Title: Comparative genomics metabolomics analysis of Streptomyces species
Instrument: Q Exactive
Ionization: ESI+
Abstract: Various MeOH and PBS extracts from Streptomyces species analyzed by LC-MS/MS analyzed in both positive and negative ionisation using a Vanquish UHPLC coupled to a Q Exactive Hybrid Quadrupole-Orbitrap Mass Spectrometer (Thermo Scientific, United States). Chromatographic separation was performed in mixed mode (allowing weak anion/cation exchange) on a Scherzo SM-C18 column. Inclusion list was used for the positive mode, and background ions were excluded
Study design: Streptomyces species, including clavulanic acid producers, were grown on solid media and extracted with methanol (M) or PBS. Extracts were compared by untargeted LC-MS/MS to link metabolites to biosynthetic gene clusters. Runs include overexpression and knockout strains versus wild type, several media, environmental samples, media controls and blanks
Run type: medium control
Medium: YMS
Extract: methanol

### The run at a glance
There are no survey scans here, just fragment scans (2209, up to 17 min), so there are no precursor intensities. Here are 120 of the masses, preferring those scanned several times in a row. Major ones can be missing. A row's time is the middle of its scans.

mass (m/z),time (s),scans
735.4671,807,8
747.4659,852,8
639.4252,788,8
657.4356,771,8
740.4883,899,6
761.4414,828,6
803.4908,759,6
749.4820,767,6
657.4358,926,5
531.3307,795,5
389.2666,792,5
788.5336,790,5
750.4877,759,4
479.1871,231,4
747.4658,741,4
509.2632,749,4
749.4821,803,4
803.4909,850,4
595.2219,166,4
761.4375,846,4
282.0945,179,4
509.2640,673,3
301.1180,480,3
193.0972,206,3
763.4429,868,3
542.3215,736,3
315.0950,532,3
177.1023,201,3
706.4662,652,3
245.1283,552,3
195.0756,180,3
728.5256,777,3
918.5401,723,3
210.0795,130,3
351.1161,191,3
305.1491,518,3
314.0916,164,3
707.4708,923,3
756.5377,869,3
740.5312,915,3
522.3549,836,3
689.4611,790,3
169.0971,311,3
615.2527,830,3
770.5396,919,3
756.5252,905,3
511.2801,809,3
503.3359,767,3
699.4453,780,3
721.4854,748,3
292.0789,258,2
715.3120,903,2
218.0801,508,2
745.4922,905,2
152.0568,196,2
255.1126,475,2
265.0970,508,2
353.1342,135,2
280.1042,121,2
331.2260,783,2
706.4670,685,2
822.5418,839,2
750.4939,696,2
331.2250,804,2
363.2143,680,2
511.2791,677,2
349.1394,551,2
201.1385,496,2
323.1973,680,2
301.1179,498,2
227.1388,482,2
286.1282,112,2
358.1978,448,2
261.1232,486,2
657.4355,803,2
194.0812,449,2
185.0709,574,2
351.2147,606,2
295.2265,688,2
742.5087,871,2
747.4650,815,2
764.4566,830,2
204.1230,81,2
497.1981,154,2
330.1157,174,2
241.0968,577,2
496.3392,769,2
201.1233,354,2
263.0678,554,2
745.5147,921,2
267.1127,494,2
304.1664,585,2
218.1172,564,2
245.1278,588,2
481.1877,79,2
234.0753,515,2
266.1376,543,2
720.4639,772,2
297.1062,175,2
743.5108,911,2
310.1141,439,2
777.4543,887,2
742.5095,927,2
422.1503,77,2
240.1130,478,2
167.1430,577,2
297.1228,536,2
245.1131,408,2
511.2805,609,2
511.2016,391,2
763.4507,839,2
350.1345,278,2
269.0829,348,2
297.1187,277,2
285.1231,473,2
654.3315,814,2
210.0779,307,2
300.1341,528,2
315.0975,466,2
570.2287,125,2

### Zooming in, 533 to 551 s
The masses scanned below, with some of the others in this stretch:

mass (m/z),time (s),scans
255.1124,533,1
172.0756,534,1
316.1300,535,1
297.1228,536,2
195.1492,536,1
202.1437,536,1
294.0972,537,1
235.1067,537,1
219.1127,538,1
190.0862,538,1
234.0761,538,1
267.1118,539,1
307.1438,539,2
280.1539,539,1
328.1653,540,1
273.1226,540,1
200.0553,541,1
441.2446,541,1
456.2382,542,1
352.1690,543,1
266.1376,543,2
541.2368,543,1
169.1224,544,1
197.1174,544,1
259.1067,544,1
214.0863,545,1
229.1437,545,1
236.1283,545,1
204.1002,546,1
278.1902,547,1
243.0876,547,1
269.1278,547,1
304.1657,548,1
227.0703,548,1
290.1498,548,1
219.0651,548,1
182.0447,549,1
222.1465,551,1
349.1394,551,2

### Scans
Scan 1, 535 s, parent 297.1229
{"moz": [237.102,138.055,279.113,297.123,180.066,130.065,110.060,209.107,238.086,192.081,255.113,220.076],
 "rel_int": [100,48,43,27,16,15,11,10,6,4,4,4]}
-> Likely formula C17H16N2O3 ([M+H]+, ion C17H17N2O3+). Confidence 0.83.
Fragment ions: 110.060 C6H8NO+; 130.065 C9H8N+; 138.055 C7H8NO2+; 180.066 C9H10NO3+; 192.081 C14H10N+; 209.107 C14H13N2+ loss of C3H4O3; 220.076 C15H10NO+ loss of C2H7NO2; 237.102 C15H13N2O+ loss of C2H4O2; 238.086 C15H12NO2+ loss of C2H5NO; 255.113 C15H15N2O2+ loss of C2H2O; 279.113 C17H15N2O2+ loss of H2O; 297.123 C17H17N2O3+ (precursor)

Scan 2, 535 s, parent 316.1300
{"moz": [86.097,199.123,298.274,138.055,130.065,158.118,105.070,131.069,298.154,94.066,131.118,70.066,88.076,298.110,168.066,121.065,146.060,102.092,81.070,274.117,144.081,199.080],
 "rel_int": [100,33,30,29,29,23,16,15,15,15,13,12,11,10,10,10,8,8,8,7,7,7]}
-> Low-mass fragments fit 168.066 C8H10NO3+, 158.118 C8H16NO2+, 144.081 C10H10N+, 138.055 C7H8NO2+, 131.118 C6H15N2O+, 130.065 C9H8N+, 121.065 C8H9O+, 105.070 C8H9+, 102.092 C5H12NO+, 94.066 C6H8N+, 88.076 C4H10NO+, 86.097 C5H12N+. Commonly read as 130.065 (indole methylene), 86.097 (leucine or isoleucine immonium), though other structures fit. No confident formula. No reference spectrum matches.

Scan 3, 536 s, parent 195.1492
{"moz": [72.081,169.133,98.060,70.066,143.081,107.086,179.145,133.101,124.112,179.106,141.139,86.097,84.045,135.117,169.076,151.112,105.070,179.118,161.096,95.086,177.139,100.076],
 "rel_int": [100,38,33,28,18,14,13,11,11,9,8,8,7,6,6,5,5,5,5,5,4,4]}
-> Best ion formula, uncertain: C11H19N2O+. This scan alone may not settle the call. Confidence 0.88.
Fragment ions: 70.066 C4H8N+; 72.081 C4H10N+; 84.045 C4H6NO+; 86.097 C5H12N+; 95.086 C7H11+; 98.060 C5H8NO+ loss of C6H11N; 100.076 C5H10NO+ loss of C6H9N; 105.070 C8H9+ loss of C3H10N2O; 107.086 C8H11+ loss of C3H8N2O; 124.112 C8H14N+ loss of C3H5NO; 133.101 C10H13+ loss of CH6N2O; 135.117 C10H15+ loss of CH4N2O; 141.139 C8H17N2+ loss of C3H2O; 151.112 C10H15O+ loss of CH4N2; 169.133 C9H17N2O+ loss of C2H2; 177.139 C11H17N2+ loss of H2O; 179.118 C10H15N2O+ loss of CH4

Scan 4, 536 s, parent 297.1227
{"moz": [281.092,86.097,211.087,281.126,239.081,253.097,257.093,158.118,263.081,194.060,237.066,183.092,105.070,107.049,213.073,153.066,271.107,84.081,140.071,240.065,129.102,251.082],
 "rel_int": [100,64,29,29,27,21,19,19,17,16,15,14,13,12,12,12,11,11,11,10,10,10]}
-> Likely formula C17H16N2O3 ([M+H]+, ion C17H17N2O3+). This scan alone may not settle the call. Confidence 0.76.
Fragment ions: 84.081 C5H10N+; 105.070 C8H9+; 107.049 C7H7O+; 140.071 C7H10NO2+; 153.066 C7H9N2O2+; 183.092 C12H11N2+; 194.060 C13H8NO+; 211.087 C13H11N2O+ loss of C4H6O2; 237.066 C14H9N2O2+ loss of C3H8O; 239.081 C14H11N2O2+ loss of C3H6O; 240.065 C14H10NO3+ loss of C3H7N; 251.082 C15H11N2O2+ loss of C2H6O; 253.097 C15H13N2O2+ loss of C2H4O; 257.093 C14H13N2O3+ loss of C3H4; 263.081 C16H11N2O2+; 281.092 C16H13N2O3+ loss of CH4

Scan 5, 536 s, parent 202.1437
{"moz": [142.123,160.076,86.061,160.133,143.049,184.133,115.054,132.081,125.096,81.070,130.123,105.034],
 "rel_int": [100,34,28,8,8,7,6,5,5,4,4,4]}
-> Likely formula C10H19NO3 ([M+H]+, ion C10H20NO3+). Confidence 0.82.
Fragment ions: 81.070 C6H9+; 86.061 C4H8NO+; 105.034 C7H5O+; 125.096 C8H13O+ loss of C2H7NO2; 130.123 C7H16NO+ loss of C3H4O2; 132.081 C9H10N+; 142.123 C8H16NO+ loss of C2H4O2; 160.133 C8H18NO2+ loss of C2H2O; 184.133 C10H18NO2+ loss of H2O

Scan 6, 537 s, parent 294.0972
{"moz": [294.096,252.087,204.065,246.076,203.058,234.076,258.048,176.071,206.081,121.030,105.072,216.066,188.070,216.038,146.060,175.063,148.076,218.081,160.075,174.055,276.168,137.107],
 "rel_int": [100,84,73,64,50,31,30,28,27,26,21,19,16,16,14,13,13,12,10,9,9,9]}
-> The ion is C14H16NO6+. Confidence 1.00.
Fragment ions: 146.060 C9H8NO+; 148.076 C9H10NO+; 160.075 C10H10NO+; 174.055 C10H8NO2+; 175.063 C10H9NO2+•; 176.071 C10H10NO2+; 188.070 C11H10NO2+; 203.058 C11H9NO3+•; 204.065 C11H10NO3+ loss of C3H6O3; 206.081 C11H12NO3+ loss of C3H4O3; 216.066 C12H10NO3+ loss of C2H6O3; 218.081 C12H12NO3+ loss of C2H4O3; 234.076 C12H12NO4+ loss of C2H4O2; 246.076 C13H12NO4+ loss of CH4O2; 252.087 C12H14NO5+ loss of C2H2O; 294.096 C14H16NO6+ (precursor)

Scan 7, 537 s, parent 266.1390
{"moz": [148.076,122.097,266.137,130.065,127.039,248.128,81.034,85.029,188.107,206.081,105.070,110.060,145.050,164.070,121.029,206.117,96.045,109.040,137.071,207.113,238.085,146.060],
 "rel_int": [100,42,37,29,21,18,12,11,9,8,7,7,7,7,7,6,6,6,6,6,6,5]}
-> Best ion formula, uncertain: C14H20NO4+. Confidence 0.83.
Fragment ions: 81.034 C5H5O+; 85.029 C4H5O2+; 96.045 C5H6NO+; 105.070 C8H9+; 110.060 C6H8NO+; 121.029 C7H5O2+; 122.097 C8H12N+; 127.039 C6H7O3+; 130.065 C9H8N+; 145.050 C6H9O4+; 146.060 C9H8NO+; 148.076 C9H10NO+; 164.070 C9H10NO2+; 188.107 C12H14NO+ loss of C2H6O3; 206.081 C11H12NO3+ loss of C3H8O; 248.128 C14H18NO3+ loss of H2O; 266.137 C14H20NO4+ (precursor)

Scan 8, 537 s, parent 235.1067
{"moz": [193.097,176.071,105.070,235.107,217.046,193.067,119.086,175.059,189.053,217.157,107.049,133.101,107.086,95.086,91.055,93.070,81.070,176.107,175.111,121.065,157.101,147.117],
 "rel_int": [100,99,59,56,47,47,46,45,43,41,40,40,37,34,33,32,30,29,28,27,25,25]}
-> Mass differences fit C2H2O to 193.097. Low-mass fragments fit 157.101 C12H13+, 133.101 C10H13+, 121.065 C8H9O+, 119.086 C9H11+, 107.086 C8H11+, 107.049 C7H7O+, 105.070 C8H9+, 95.086 C7H11+, 93.070 C7H9+, 91.055 C7H7+, 81.070 C6H9+. Commonly read as 91.055 (benzyl or tropylium), though other structures fit. No confident formula. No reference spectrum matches.

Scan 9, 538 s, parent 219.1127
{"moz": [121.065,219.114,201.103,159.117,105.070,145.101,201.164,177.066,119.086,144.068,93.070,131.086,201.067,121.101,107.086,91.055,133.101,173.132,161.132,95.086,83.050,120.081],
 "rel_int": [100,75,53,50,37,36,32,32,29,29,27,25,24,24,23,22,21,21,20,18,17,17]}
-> Likely formula C12H14N2O2 ([M+H]+, ion C12H15N2O2+). Confidence 0.84.
Possible structures for C12H14N2O2 [M+H]+ (probability): N#CCCC(=O)NCCc1ccc(O)cc1 (in silico), p=0.08; N-Acetylserotonin, CC(=O)NCCc1c[nH]c2ccc(O)cc12, p=0.04; none of these, p=0.88
Fragment ions: 83.050 C5H7O+; 91.055 C7H7+; 93.070 C7H9+; 95.086 C7H11+; 105.070 C8H9+; 107.086 C8H11+; 119.086 C9H11+; 120.081 C8H10N+ loss of C4H5NO2; 121.065 C8H9O+ loss of C4H6N2O; 121.101 C9H13+ loss of C3H2N2O2; 131.086 C10H11+ loss of C2H4N2O2; 133.101 C10H13+ loss of C2H2N2O2; 144.068 C9H8N2+•; 145.101 C11H13+ loss of CH2N2O2; 177.066 C9H9N2O2+ loss of C3H6; 201.103 C12H13N2O+ loss of H2O; 219.114 C12H15N2O2+ (precursor)

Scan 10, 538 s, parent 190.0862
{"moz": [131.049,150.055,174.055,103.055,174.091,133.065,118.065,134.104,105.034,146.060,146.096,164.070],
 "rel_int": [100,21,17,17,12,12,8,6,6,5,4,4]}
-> The ion is C11H12NO2+. Confidence 0.96.
Fragment ions: 103.055 C8H7+ loss of C3H5NO2; 105.034 C7H5O+ loss of C4H7NO; 118.065 C8H8N+ loss of C3H4O2; 131.049 C9H7O+ loss of C2H5NO; 133.065 C9H9O+ loss of C2H3NO; 146.060 C9H8NO+ loss of C2H4O; 146.096 C10H12N+ loss of CO2; 150.055 C8H8NO2+ loss of C3H4; 164.070 C9H10NO2+ loss of C2H2; 174.055 C10H8NO2+ loss of CH4

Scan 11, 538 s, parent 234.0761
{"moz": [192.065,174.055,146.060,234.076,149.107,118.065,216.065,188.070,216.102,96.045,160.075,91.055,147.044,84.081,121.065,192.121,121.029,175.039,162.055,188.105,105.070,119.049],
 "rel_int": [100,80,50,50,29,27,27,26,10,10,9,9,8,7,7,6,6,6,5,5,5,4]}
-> The ion is C12H12NO4+. Confidence 1.00.
Fragment ions: 91.055 C7H7+; 96.045 C5H6NO+; 105.070 C8H9+; 118.065 C8H8N+; 119.049 C8H7O+; 121.029 C7H5O2+; 121.065 C8H9O+; 146.060 C9H8NO+ loss of C3H4O3; 147.044 C9H7O2+ loss of C3H5NO2; 160.075 C10H10NO+ loss of C2H2O3; 162.055 C9H8NO2+ loss of C3H4O2; 174.055 C10H8NO2+ loss of C2H4O2; 175.039 C10H7O3+ loss of C2H5NO; 188.070 C11H10NO2+ loss of CH2O2; 192.065 C10H10NO3+ loss of C2H2O; 216.065 C12H10NO3+ loss of H2O; 234.076 C12H12NO4+ (precursor)

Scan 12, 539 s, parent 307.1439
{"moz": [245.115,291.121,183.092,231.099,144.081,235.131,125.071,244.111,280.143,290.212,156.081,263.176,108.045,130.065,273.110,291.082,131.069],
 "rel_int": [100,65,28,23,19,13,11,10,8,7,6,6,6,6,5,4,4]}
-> The ion is C19H19N2O2+. This scan alone may not settle the call. Some main peaks are unassigned, so the spectrum may be mixed.

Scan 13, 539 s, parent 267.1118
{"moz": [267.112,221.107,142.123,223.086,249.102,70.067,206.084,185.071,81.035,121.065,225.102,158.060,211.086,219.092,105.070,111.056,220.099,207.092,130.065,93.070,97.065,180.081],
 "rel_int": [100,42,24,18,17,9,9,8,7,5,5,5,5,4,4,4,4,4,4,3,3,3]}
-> Mass differences fit H2O to 249.102, C2H2O to 225.102, CH2O2 to 221.107. Candidate ion formulas, none certain: C8H19N4O4S+, score 0.70. The first would be C8H18N4O4S as [M+H]+. If C8H19N4O4S+: peaks explained: 249.102 C8H17N4O3S+, 225.102 C6H17N4O3S+, 223.086 C6H15N4O3S+, 221.107 C7H17N4O2S+, 219.092 C7H15N4O2S+, 211.086 C5H15N4O3S+, 207.092 C6H15N4O2S+, 180.081 C5H14N3O2S+, 111.056 C5H7N2O+, 97.065 C6H9O+. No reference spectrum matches.

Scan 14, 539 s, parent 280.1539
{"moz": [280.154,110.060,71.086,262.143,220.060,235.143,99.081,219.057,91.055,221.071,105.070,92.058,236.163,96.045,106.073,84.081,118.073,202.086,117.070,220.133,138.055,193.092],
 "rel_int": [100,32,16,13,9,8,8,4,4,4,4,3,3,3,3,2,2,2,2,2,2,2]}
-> Best ion formula, uncertain: C15H22NO4+. Confidence 0.84.
Fragment ions: 71.086 C5H11+; 84.081 C5H10N+; 91.055 C7H7+; 96.045 C5H6NO+; 99.081 C6H11O+; 105.070 C8H9+; 110.060 C6H8NO+; 117.070 C9H9+; 138.055 C7H8NO2+; 202.086 C12H12NO2+; 220.133 C13H18NO2+ loss of C2H4O2; 262.143 C15H20NO3+ loss of H2O; 280.154 C15H22NO4+ (precursor)

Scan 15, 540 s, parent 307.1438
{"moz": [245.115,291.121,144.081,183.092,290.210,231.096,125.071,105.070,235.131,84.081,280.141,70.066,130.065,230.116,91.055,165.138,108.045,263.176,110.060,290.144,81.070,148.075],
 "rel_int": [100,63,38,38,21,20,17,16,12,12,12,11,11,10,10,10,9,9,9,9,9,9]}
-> The ion is C19H19N2O2+. This scan alone may not settle the call. Some main peaks are unassigned, so the spectrum may be mixed.

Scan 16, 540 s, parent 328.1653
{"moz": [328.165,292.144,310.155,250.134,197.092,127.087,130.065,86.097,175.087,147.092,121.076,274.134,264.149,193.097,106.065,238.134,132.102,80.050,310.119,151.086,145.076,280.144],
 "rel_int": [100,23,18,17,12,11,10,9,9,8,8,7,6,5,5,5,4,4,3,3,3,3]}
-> Likely formula C18H21N3O3 ([M+H]+, ion C18H22N3O3+). Confidence 0.85.
Fragment ions: 80.050 C5H6N+; 86.097 C5H12N+; 106.065 C7H8N+; 121.076 C7H9N2+; 127.087 C6H11N2O+; 130.065 C9H8N+; 132.102 C6H14NO2+; 145.076 C9H9N2+; 147.092 C9H11N2+; 151.086 C8H11N2O+; 175.087 C10H11N2O+; 193.097 C10H13N2O2+; 197.092 C9H13N2O3+; 238.134 C15H16N3+ loss of C3H6O3; 250.134 C16H16N3+ loss of C2H6O3; 264.149 C17H18N3+ loss of CH2O2 + H2O; 274.134 C18H16N3+ loss of 3 H2O; 280.144 C17H18N3O+ loss of CH4O2; 292.144 C18H18N3O+ loss of 2 H2O; 310.155 C18H20N3O2+ loss of H2O; 328.165 C18H22N3O3+ (precursor)

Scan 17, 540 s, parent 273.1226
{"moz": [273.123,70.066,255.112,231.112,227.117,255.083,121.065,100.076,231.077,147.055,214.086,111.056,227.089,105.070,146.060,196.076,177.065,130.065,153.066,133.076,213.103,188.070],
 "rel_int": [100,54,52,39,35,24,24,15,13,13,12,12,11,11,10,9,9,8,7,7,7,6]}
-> Likely formula C15H16N2O3 ([M+H]+, ion C15H17N2O3+). This scan alone may not settle the call. Confidence 0.81.
Possible structures for C15H16N2O3 [M+H]+ (probability): C#CCC(N)C(=O)N1Cc2ccccc2CC1C(=O)O, p=0.25; C#CCNCC(=O)N1Cc2ccccc2CC1C(=O)O, p=0.08; none of these, p=0.67
Fragment ions: 70.066 C4H8N+; 100.076 C5H10NO+; 105.070 C8H9+; 111.056 C5H7N2O+; 121.065 C8H9O+; 130.065 C9H8N+; 133.076 C8H9N2+; 146.060 C9H8NO+; 147.055 C8H7N2O+; 153.066 C7H9N2O2+; 177.065 C9H9N2O2+ loss of C6H8O; 188.070 C11H10NO2+ loss of C4H7NO; 196.076 C13H10NO+ loss of C2H7NO2; 213.103 C13H13N2O+ loss of C2H4O2; 214.086 C13H12NO2+ loss of C2H5NO; 227.117 C14H15N2O+ loss of CH2O2; 231.077 C12H11N2O3+ loss of C3H6; 231.112 C13H15N2O2+ loss of C2H2O; 255.112 C15H15N2O2+ loss of H2O; 273.123 C15H17N2O3+ (precursor)

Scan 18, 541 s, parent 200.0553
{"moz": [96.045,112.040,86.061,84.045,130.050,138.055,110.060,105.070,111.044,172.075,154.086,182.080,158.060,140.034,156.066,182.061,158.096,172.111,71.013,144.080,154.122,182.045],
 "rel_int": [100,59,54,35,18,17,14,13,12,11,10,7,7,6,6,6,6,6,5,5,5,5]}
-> Tentatively Clavulanic acid, O=C(O)C1C(=CCO)OC2CC(=O)N21 or a related isomer (C8H9NO5, [M+H]+). Confidence 0.65.
Possible structures for C8H9NO5 [M+H]+ (probability): Clavulanic acid, O=C(O)C1C(=CCO)OC2CC(=O)N21, p=0.45; 2-(prop-2-ynoylamino)pentanedioic acid, C#CC(=O)NC(CCC(=O)O)C(=O)O, p=0.25; none of these, p=0.30
Fragment ions: 71.013 C3H3O2+; 84.045 C4H6NO+; 86.061 C4H8NO+; 96.045 C5H6NO+; 110.060 C6H8NO+ loss of C2H2O4; 111.044 C6H7O2+ loss of C2H3NO3; 112.040 C5H6NO2+ loss of C3H4O3; 130.050 C5H8NO3+ loss of C3H2O2; 138.055 C7H8NO2+ loss of CH2O3; 140.034 C6H6NO3+ loss of C2H4O2; 156.066 C7H10NO3+ loss of CO2; 182.045 C8H8NO4+ loss of H2O

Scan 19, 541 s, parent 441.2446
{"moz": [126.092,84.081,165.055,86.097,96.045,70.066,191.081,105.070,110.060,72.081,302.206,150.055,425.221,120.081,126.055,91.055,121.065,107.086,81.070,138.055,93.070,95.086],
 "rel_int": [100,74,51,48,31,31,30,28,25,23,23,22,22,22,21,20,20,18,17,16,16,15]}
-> Low-mass fragments fit 150.055 C8H8NO2+, 138.055 C7H8NO2+, 126.092 C7H12NO+, 126.055 C6H8NO2+, 121.065 C8H9O+, 120.081 C8H10N+, 110.060 C6H8NO+, 107.086 C8H11+, 105.070 C8H9+, 96.045 C5H6NO+, 95.086 C7H11+, 93.070 C7H9+, 91.055 C7H7+, 86.097 C5H12N+, 84.081 C5H10N+, 81.070 C6H9+, 72.081 C4H10N+. Commonly read as 120.081 (phenylalanine immonium), 91.055 (benzyl or tropylium), 86.097 (leucine or isoleucine immonium), though other structures fit. No confident formula. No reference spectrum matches.

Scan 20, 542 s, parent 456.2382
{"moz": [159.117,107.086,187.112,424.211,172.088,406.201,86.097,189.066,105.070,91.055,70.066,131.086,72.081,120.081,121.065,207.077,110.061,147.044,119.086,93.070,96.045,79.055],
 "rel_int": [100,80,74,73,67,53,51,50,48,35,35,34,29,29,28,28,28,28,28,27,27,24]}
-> Best ion formula, uncertain: C26H34NO6+. Confidence 0.79.
Fragment ions: 70.066 C4H8N+; 72.081 C4H10N+; 79.055 C6H7+; 86.097 C5H12N+; 91.055 C7H7+; 93.070 C7H9+; 96.045 C5H6NO+; 105.070 C8H9+; 107.086 C8H11+; 110.061 C6H8NO+; 119.086 C9H11+; 120.081 C8H10N+; 121.065 C8H9O+; 131.086 C10H11+; 147.044 C9H7O2+; 159.117 C12H15+; 172.088 C12H12O+•; 187.112 C13H15O+; 406.201 C25H28NO4+; 424.211 C25H30NO5+ loss of CH4O

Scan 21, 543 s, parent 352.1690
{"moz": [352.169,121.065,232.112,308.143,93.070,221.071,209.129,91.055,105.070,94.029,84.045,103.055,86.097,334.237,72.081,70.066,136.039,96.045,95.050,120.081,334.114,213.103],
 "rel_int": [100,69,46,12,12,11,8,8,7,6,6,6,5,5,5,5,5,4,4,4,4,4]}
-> Candidate ion formulas, none certain: C17H26N3O3S+, score 0.51; C25H22NO+, score 0.49. The first would be C17H25N3O3S as [M+H]+. If C17H26N3O3S+: fragments: 308.143 C15H22N3O2S+, 232.112 C9H18N3O2S+, 213.103 C13H13N2O+, 209.129 C11H17N2O2+, 136.039 C7H6NO2+, 121.065 C8H9O+, 120.081 C8H10N+, 105.070 C8H9+, 103.055 C8H7+, 96.045 C5H6NO+, 95.050 C6H7O+, 94.029 C5H4NO+, 93.070 C7H9+, 91.055 C7H7+, 86.097 C5H12N+, 84.045 C4H6NO+, 72.081 C4H10N+, 70.066 C4H8N+. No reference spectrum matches.

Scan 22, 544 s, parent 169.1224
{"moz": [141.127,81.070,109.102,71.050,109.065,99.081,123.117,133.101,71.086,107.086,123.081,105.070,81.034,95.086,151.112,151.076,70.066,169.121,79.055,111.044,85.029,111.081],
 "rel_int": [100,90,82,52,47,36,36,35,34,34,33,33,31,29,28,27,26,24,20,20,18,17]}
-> Precursor ion composition C10H17O2+; no structure assigned.
Fragment ions: 71.050 C4H7O+ loss of C6H10O; 71.086 C5H11+ loss of C5H6O2; 79.055 C6H7+ loss of C4H10O2; 81.034 C5H5O+ loss of C5H12O; 81.070 C6H9+ loss of C4H8O2; 85.029 C4H5O2+ loss of C6H12; 95.086 C7H11+ loss of C3H6O2; 99.081 C6H11O+ loss of C4H6O; 105.070 C8H9+; 107.086 C8H11+ loss of C2H6O2; 109.065 C7H9O+ loss of C3H8O; 109.102 C8H13+ loss of C2H4O2; 111.044 C6H7O2+ loss of C4H10; 111.081 C7H11O+ loss of C3H6O; 123.081 C8H11O+ loss of C2H6O; 123.117 C9H15+ loss of CH2O2; 133.101 C10H13+ loss of 2 H2O; 141.127 C9H17O+ loss of CO; 151.112 C10H15O+ loss of H2O; 169.121 C10H17O2+ (precursor)

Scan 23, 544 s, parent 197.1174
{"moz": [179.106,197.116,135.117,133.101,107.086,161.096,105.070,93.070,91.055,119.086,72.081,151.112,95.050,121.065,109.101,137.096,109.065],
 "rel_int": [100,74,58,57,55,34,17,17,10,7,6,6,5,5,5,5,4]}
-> Level 2: Loliolide | C11H16O3 | [M+H]+ | CC1(C)CC(O)CC2(C)OC(=O)C=C12.
Fragment ions: 91.055 C7H7+; 93.070 C7H9+; 95.050 C6H7O+; 105.070 C8H9+ loss of C3H8O3; 107.086 C8H11+ loss of C3H6O3; 109.065 C7H9O+ loss of C4H8O2; 109.101 C8H13+ loss of C3H4O3; 119.086 C9H11+ loss of C2H6O3; 121.065 C8H9O+ loss of C3H8O2; 133.101 C10H13+ loss of CH2O2 + H2O; 135.117 C10H15+ loss of CH2O3; 137.096 C9H13O+ loss of C2H4O2; 151.112 C10H15O+ loss of CH2O2; 161.096 C11H13O+ loss of 2 H2O; 179.106 C11H15O2+ loss of H2O; 197.116 C11H17O3+ (precursor)

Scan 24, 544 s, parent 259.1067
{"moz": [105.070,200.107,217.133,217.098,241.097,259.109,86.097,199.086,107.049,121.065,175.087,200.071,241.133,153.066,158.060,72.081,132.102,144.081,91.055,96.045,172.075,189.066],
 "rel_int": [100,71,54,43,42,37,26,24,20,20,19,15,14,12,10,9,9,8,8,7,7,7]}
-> Mass differences fit H2O to 241.097, C2H2O to 217.098, C2H4O2 to 199.086. Low-mass fragments fit 158.060 C10H8NO+, 153.066 C7H9N2O2+, 144.081 C10H10N+, 132.102 C6H14NO2+, 121.065 C8H9O+, 107.049 C7H7O+, 105.070 C8H9+, 96.045 C5H6NO+, 91.055 C7H7+, 86.097 C5H12N+. Commonly read as 86.097 (leucine or isoleucine immonium), though other structures fit. No confident formula. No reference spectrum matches.

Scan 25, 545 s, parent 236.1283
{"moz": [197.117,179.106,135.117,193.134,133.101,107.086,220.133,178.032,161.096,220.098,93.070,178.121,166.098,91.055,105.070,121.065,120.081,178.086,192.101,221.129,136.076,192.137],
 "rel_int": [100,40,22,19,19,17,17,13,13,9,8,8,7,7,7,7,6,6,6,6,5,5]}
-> Best ion formula, uncertain: C13H18NO3+. Confidence 0.80.
Fragment ions: 91.055 C7H7+; 93.070 C7H9+; 105.070 C8H9+; 107.086 C8H11+; 120.081 C8H10N+; 121.065 C8H9O+; 133.101 C10H13+; 135.117 C10H15+; 136.076 C8H10NO+; 161.096 C11H13O+ loss of C2H5NO2; 178.086 C10H12NO2+ loss of C3H6O; 179.106 C11H15O2+ loss of C2H3NO; 197.117 C11H17O3+ loss of C2HN; 220.098 C12H14NO3+ loss of CH4

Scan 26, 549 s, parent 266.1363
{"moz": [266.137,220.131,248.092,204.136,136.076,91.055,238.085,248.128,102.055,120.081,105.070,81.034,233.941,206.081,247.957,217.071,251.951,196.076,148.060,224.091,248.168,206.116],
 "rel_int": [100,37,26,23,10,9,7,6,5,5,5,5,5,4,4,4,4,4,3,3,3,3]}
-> Likely formula C12H21NO4 ([M+Na]+, ion C12H21NNaO4+). Confidence 0.91. Class: Carboxylic acids and derivatives.
Fragment ions: 81.034 C5H5O+; 91.055 C7H7+; 102.055 C4H8NO2+; 105.070 C8H9+; 120.081 C8H10N+; 136.076 C8H10NO+; 148.060 C5H10NO4+; 204.136 C11H19NNaO+ loss of CH2O3; 206.116 C10H17NNaO2+ loss of C2H4O2; 220.131 C11H19NNaO2+ loss of CH2O2; 266.137 C12H21NNaO4+ (precursor)

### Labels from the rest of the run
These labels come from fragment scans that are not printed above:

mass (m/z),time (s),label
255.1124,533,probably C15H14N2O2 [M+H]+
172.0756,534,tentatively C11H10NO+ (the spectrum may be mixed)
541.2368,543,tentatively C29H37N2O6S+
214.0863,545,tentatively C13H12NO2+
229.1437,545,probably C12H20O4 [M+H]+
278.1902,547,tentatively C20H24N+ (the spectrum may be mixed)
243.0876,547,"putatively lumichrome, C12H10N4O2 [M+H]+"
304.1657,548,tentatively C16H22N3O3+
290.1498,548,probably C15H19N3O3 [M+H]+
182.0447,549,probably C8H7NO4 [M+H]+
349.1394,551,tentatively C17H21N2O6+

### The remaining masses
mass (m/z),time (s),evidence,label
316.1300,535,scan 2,no label
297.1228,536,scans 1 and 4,probably C17H16N2O3 [M+H]+
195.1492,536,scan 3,tentatively C11H19N2O+
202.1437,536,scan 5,probably C10H19NO3 [M+H]+
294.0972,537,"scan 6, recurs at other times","C14H16NO6+ (perhaps background, or a peak's tail)"
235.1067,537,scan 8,no label
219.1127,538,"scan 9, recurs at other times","probably C12H14N2O2 [M+H]+ (perhaps background, or a peak's tail)"
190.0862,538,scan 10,C11H12NO2+
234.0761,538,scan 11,C12H12NO4+
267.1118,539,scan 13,no label
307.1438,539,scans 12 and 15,probably C19H19N2O2+ (the spectrum may be mixed)
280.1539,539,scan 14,tentatively C15H22NO4+
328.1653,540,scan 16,probably C18H21N3O3 [M+H]+
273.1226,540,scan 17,probably C15H16N2O3 [M+H]+
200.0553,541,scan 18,"tentatively Clavulanic acid or an isomer, C8H9NO5 [M+H]+"
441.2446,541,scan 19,no label
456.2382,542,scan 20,tentatively C26H34NO6+
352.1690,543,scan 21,no label
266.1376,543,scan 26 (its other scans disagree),probably C12H21NO4 [M+Na]+
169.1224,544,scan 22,C10H17O2+
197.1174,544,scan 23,"putatively Loliolide, C11H16O3 [M+H]+"
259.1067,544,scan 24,no label
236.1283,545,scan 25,tentatively C13H18NO3+
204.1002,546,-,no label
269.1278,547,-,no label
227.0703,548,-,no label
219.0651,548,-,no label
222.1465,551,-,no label